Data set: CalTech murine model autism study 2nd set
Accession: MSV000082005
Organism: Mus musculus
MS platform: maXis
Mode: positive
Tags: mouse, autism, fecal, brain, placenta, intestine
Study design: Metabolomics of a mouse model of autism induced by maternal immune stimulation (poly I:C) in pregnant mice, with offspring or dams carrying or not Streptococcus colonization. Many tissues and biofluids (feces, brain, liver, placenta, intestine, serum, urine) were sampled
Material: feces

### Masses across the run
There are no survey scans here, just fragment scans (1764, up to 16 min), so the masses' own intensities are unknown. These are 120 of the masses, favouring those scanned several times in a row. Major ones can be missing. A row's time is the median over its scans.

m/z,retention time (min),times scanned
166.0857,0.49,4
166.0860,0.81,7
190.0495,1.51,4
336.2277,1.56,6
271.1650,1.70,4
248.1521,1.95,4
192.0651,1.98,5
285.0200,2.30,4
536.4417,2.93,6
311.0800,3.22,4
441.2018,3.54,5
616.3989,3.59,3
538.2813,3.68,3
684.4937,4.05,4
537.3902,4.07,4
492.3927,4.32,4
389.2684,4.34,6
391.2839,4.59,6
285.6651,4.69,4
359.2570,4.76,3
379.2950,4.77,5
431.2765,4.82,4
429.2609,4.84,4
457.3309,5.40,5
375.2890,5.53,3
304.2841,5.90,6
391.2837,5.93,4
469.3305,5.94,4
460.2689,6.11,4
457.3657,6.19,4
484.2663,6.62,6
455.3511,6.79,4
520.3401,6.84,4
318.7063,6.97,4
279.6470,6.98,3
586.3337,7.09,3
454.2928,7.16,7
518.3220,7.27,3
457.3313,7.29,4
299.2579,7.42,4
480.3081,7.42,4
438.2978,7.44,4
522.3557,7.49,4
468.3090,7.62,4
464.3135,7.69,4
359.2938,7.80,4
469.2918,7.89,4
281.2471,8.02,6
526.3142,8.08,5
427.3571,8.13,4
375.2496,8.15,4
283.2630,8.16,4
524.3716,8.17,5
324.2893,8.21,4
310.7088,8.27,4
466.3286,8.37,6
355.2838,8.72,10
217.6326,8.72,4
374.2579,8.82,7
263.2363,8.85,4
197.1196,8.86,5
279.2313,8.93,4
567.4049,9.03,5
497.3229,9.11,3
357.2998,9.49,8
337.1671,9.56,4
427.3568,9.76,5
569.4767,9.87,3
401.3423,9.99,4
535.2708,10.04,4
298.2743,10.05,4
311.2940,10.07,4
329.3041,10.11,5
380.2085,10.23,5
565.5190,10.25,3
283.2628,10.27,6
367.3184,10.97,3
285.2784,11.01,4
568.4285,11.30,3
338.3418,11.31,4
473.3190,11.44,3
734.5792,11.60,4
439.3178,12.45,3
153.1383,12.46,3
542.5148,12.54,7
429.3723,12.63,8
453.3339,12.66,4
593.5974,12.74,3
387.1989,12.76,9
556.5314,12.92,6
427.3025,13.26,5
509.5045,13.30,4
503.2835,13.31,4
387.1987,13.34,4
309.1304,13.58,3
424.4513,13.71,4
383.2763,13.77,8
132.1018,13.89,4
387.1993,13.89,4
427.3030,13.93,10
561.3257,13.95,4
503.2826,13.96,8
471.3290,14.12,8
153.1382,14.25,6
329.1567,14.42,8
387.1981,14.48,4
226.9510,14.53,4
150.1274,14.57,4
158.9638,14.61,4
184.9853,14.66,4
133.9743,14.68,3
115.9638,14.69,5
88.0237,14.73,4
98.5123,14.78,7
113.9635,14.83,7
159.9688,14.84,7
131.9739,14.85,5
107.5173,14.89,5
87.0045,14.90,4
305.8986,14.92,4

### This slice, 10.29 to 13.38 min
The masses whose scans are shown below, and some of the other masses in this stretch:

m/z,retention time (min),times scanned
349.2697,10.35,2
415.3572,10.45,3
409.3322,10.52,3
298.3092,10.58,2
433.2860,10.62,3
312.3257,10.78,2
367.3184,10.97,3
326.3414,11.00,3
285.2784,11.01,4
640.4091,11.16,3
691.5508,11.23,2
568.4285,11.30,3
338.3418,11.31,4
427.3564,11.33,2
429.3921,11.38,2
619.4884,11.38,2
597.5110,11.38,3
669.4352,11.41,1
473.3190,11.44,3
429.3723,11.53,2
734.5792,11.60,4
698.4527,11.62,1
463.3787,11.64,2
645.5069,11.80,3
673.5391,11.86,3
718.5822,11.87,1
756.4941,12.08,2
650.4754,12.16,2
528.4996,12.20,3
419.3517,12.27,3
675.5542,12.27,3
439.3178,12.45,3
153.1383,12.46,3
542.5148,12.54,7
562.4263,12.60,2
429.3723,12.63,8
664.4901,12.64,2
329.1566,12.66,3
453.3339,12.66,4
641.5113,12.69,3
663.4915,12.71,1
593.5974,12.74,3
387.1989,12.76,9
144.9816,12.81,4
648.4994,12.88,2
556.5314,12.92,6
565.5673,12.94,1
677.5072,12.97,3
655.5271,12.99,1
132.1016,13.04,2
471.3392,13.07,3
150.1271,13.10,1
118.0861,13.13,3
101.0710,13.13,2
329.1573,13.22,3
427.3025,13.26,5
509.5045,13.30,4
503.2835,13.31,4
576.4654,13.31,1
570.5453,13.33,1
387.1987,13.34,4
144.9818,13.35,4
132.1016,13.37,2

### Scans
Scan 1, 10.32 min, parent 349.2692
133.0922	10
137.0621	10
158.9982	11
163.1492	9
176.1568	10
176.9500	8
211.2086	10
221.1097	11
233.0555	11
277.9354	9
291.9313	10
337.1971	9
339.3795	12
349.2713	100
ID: Ion formula probably C20H38NaO3+. This ion alone may not settle the call.

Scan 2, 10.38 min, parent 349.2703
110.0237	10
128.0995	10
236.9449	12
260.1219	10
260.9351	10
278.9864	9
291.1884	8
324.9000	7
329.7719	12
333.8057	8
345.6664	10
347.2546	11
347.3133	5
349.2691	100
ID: Ion formula probably C20H38NaO3+. This ion alone may not settle the call.

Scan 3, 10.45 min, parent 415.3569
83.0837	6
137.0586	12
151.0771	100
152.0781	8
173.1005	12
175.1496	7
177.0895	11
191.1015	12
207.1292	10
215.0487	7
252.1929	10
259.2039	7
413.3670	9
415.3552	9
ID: Ion formula probably C28H47O2+. A better scan would help confirm this. Some main peaks are unassigned, so the spectrum may be mixed.

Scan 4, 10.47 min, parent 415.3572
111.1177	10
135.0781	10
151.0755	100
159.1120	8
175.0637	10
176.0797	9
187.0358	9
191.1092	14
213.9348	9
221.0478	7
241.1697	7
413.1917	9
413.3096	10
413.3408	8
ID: Ion formula probably C28H47O2+. Confidence 0.75.
Peak formulas, by exact mass: 111.1177 C8H15+ | 151.0755 C9H11O2+

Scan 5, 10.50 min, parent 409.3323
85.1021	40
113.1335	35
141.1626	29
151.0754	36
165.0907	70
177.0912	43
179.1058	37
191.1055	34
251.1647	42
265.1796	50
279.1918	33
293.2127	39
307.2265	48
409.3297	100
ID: Ion formula probably C25H45O4+. Confidence 0.54.
Peak formulas, by exact mass: 85.1021 C6H13+ | 113.1335 C8H17+ | 151.0754 C9H11O2+ | 165.0907 C10H13O2+ | 177.0912 C11H13O2+ | 179.1058 C11H15O2+ | 191.1055 C12H15O2+ | 251.1647 C15H23O3+ (C10H22O lost) | 265.1796 C16H25O3+ (C9H20O lost) | 293.2127 C18H29O3+ (C7H16O lost) | 307.2265 C19H31O3+ (C6H14O lost) | 409.3297 precursor

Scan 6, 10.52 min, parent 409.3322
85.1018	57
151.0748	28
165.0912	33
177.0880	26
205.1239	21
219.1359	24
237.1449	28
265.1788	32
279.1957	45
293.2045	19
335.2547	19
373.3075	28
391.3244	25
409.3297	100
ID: Ion formula probably C25H45O4+. A better scan would help confirm this.

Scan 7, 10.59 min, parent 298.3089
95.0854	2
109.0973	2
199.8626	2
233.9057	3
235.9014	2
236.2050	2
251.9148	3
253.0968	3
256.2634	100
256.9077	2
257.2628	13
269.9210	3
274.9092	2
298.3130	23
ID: Likely formula C19H39NO ([M+H]+, ion C19H40NO+). A better scan would help confirm this. Confidence 0.84.
Peak formulas, by exact mass: 256.2634 C16H34NO+ (C3H6 lost) | 298.3130 precursor

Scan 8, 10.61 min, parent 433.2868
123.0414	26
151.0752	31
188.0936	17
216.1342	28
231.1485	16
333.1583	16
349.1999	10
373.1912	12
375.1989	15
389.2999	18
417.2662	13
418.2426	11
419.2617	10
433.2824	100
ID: Ion formula probably C28H37N2O2+. A better scan would help confirm this.

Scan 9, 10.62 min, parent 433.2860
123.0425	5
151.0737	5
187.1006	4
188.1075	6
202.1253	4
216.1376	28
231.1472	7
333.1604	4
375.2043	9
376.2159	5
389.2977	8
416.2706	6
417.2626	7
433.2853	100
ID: [M+H]+ of C28H36N2O2, probably CCOc1ccc2c(c1)C(C)=CC(C)(C)N2c1cc(OCC)cc2c1NC(C)(C)C=C2C.

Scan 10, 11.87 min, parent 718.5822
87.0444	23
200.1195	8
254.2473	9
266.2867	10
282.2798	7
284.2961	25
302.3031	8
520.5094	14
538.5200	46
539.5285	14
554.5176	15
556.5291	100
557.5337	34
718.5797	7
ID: [M+H]+ of HexCer 34:0;O3, C40H79NO9. Confidence 0.93.
Peak formulas, by exact mass: 87.0444 C4H7O2+ | 254.2473 C16H32NO+ | 266.2867 C18H36N+ | 282.2798 C18H36NO+ | 284.2961 C18H38NO+ | 520.5094 C34H66NO2+ (C6H14O7 lost) | 538.5200 C34H68NO3+ (C6H12O6 lost) | 554.5176 C34H68NO4+ (C6H12O5 lost) | 556.5291 C34H70NO4+ (C6H10O5 lost) | 718.5797 precursor

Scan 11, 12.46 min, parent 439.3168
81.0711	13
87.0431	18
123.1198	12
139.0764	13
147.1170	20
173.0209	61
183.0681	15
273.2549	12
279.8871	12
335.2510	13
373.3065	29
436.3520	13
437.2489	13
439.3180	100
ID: Low-mass fragments fit 147.1170 C11H15+, 87.0431 C4H7O2+, 81.0711 C6H9+. No formula scored well. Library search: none.

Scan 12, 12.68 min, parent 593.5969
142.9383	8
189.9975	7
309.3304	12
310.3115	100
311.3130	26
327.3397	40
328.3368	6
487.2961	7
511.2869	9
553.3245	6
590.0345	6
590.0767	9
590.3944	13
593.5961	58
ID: Likely formula C38H76N2O2 ([M+H]+, ion C38H77N2O2+). Confidence 0.75.
Peak formulas, by exact mass: 310.3115 C20H40NO+ | 327.3397 C20H43N2O+ | 593.5961 precursor
Candidates for C38H76N2O2 [M+H]+, with the chance of each: CCCCCCCCCCCCCCCCCC(=O)NCCNC(=O)CCCCCCCCCCCCCCCCC, p=0.43 | CC(C)CCCCCCCCCCCCCCC(=O)NCCNC(=O)CCCCCCCCCCCCCCC(C)C, p=0.05 | not listed, p=0.52

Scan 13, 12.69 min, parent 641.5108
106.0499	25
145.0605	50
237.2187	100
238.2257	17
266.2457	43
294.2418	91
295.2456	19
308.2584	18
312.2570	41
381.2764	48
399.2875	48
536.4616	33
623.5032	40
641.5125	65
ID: Composition C36H69N2O7+; not identified further. Confidence 1.00.
Peak formulas, by exact mass: 106.0499 C3H8NO3+ | 145.0605 C5H9N2O3+ | 294.2418 C18H32NO2+ | 308.2584 C19H34NO2+ | 312.2570 C21H32N2+• | 381.2764 C21H37N2O4+ | 399.2875 C21H39N2O5+ | 623.5032 C36H67N2O6+ (H2O lost) | 641.5125 precursor

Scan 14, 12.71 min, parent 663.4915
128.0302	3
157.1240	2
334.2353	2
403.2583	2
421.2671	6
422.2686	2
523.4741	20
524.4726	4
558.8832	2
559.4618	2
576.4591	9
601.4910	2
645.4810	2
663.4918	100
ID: Ion formula probably C36H72O8P+. A better scan would help confirm this. Confidence 0.77.
Peak formulas, by exact mass: 523.4741 C33H63O4+ (C3H9O4P lost) | 663.4918 precursor
Candidates for C36H71O8P [M+H]+, with the chance of each: CCCCCCCCCCCCCCC(=O)OCC(COP(=O)(O)OCCC)OC(=O)CCCCCCCCCCCCCC, p=0.23 | CCCCCCCCCCCCCCCC(=O)OCC(COP(=O)(O)OCCC)OC(=O)CCCCCCCCCCCCC, p=0.21 | not listed, p=0.56

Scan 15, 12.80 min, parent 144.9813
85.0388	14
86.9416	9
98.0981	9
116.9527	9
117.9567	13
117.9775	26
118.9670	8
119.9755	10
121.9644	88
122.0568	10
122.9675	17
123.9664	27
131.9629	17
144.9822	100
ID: Reads as inorganic or metal-containing ion. Confidence 0.80.

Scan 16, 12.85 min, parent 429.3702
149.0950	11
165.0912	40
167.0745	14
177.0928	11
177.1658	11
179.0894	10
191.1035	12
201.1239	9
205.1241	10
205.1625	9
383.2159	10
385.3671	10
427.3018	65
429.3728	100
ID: Ion formula probably C29H49O2+. A better scan would help confirm this.

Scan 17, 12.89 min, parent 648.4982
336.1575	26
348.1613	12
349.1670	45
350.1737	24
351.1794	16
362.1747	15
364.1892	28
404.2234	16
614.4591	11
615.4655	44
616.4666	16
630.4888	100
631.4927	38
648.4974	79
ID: Ion formula probably C42H66NO4+. Confidence 0.57.
Peak formulas, by exact mass: 336.1575 C21H22NO3+ | 348.1613 C22H22NO3+ | 349.1670 C22H23NO3+• | 350.1737 C22H24NO3+ | 364.1892 C23H26NO3+ | 614.4591 C41H60NO3+ | 615.4655 C41H61NO3+• | 630.4888 C42H64NO3+ (H2O lost) | 648.4974 precursor

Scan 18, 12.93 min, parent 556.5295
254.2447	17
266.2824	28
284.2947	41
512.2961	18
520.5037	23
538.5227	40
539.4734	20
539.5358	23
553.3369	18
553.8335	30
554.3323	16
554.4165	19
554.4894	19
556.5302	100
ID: Composition C34H70NO4+; not identified further.

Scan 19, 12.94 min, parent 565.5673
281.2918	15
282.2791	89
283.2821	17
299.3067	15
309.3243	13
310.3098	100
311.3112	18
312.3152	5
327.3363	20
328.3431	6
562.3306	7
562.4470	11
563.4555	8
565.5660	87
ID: [M+H]+ of C36H72N2O2; a weak lead is N-[2-(hexadecanoylamino)ethyl]octadecanamide, CCCCCCCCCCCCCCCCCC(=O)NCCNC(=O)CCCCCCCCCCCCCCC or something close to it. Confidence 0.52.
Peak formulas, by exact mass: 282.2791 C18H36NO+ | 299.3067 C18H39N2O+ | 310.3098 C20H40NO+ | 327.3363 C20H43N2O+ | 565.5660 precursor
Candidates for C36H72N2O2 [M+H]+, with the chance of each: N-[2-(hexadecanoylamino)ethyl]octadecanamide, CCCCCCCCCCCCCCCCCC(=O)NCCNC(=O)CCCCCCCCCCCCCCC, p=0.46 | not listed, p=0.54

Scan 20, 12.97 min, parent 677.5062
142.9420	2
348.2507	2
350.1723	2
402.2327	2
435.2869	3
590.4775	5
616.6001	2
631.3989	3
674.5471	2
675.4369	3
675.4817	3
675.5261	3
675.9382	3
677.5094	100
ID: Composition C37H70N2NaO7+; not identified further. This ion alone may not settle the call.

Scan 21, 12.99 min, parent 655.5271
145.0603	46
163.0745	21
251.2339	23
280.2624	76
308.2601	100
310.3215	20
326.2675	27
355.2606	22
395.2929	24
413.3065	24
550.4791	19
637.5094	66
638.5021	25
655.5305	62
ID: Likely formula C37H70N2O7 ([M+H]+, ion C37H71N2O7+).

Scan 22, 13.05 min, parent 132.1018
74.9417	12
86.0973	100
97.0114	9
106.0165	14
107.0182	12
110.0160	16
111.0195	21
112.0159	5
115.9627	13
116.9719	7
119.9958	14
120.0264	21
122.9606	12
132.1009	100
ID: Likely formula C6H13NO2 ([M+H]+, ion C6H14NO2+).

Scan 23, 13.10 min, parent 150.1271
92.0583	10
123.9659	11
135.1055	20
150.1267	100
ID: Ion formula probably C10H16N+.

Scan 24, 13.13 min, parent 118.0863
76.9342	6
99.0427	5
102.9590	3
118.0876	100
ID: Composition C5H12NO2+; not identified further.

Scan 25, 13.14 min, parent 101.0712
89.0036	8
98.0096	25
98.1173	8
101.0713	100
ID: Ion formula probably C4H9N2O+. A better scan would help confirm this.

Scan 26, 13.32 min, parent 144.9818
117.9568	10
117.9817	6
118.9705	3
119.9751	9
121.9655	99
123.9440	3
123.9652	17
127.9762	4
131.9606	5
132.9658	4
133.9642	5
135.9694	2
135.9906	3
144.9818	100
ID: Reads as inorganic or metal-containing ion. Confidence 0.80.

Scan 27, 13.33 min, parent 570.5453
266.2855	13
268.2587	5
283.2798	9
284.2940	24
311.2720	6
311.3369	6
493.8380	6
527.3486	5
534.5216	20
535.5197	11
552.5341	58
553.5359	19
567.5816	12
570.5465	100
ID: Likely formula C35H71NO4 ([M+H]+, ion C35H72NO4+). Confidence 0.77.
Peak formulas, by exact mass: 266.2855 C18H36N+ | 284.2940 C18H38NO+ | 311.2720 C23H35+ | 534.5216 C35H68NO2+ (2 H2O lost) | 552.5341 C35H70NO3+ (H2O lost) | 570.5465 precursor

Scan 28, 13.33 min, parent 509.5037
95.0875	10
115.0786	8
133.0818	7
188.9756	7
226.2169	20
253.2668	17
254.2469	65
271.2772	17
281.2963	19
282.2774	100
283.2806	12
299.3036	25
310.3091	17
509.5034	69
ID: Ion formula probably C32H65N2O2+. Confidence 0.58.
Peak formulas, by exact mass: 226.2169 C14H28NO+ | 254.2469 C16H32NO+ | 281.2963 C18H37N2+ | 282.2774 C18H36NO+ | 310.3091 C20H40NO+ (C12H25NO lost) | 509.5034 precursor
Candidates for C32H64N2O2 [M+H]+, with the chance of each: N-[2-(tetradecanoylamino)ethyl]hexadecanamide, CCCCCCCCCCCCCCCC(=O)NCCNC(=O)CCCCCCCCCCCCC, p=0.14 | N-[4-(tetradecanoylamino)butyl]tetradecanamide, CCCCCCCCCCCCCC(=O)NCCCCNC(=O)CCCCCCCCCCCCC, p=0.05 | not listed, p=0.81

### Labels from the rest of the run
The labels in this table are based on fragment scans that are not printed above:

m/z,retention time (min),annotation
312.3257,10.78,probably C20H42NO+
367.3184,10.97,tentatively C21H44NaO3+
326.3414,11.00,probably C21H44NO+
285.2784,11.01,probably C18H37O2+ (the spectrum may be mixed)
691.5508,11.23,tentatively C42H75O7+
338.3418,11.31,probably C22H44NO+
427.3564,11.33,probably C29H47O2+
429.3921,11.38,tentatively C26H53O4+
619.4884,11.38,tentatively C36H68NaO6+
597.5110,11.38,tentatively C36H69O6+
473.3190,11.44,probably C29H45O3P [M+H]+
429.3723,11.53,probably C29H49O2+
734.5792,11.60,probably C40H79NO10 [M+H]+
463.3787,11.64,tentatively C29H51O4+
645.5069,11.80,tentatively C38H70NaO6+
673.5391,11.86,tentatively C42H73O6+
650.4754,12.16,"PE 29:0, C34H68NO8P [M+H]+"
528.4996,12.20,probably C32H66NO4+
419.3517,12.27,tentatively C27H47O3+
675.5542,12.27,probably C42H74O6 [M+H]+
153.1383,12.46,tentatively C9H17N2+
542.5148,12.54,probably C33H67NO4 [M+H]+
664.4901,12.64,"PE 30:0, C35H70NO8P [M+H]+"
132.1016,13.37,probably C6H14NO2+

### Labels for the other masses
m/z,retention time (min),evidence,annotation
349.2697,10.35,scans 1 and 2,tentatively C20H38NaO3+
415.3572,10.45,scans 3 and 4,tentatively C28H47O2+ (the spectrum may be mixed)
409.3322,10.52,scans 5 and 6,tentatively C25H45O4+
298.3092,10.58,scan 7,probably C19H39NO [M+H]+
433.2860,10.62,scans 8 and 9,"likely CCOc1ccc2c(c1)C(C)=CC(C)(C)N2c1cc(OCC)cc2c1NC(C)(C)C=C2C, C28H36N2O2 [M+H]+, usually a lab contaminant"
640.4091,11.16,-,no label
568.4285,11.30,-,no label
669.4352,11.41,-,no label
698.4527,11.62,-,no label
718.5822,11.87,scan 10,"HexCer 34:0;O3, C40H79NO9 [M+H]+"
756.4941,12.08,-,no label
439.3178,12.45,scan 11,no label
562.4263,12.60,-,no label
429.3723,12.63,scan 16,tentatively C29H49O2+
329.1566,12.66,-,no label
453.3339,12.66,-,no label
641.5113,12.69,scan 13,C36H69N2O7+
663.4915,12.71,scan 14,tentatively C36H72O8P+
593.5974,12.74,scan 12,probably C38H76N2O2 [M+H]+
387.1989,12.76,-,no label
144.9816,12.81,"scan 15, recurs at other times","probably an inorganic or metal-containing ion (perhaps background, or a peak's tail)"
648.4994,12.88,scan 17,tentatively C42H66NO4+
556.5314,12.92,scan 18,probably C34H70NO4+
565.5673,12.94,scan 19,"tentatively N-[2-(hexadecanoylamino)ethyl]octadecanamide or an isomer, C36H72N2O2 [M+H]+, usually a lab contaminant"
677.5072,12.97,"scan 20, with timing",probably [M+Na]+ of the molecule that gives 655.5271 (C37H70N2O7)
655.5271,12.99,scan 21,probably C37H70N2O7 [M+H]+
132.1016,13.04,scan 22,probably C6H13NO2 [M+H]+
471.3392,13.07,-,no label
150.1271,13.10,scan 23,tentatively C10H16N+
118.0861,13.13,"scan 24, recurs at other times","probably C5H12NO2+ (perhaps background, or a peak's tail)"
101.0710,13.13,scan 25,tentatively C4H9N2O+
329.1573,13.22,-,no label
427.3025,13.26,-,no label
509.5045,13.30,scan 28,tentatively C32H65N2O2+
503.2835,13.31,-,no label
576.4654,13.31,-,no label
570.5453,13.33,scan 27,probably C35H71NO4 [M+H]+
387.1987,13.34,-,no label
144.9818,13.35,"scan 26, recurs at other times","probably an inorganic or metal-containing ion (perhaps background, or a peak's tail)"

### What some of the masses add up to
- At 12.99 min, 2 masses probably come from one molecule, C37H70N2O7: 655.5271 [M+H]+ and 677.5072 [M+Na]+.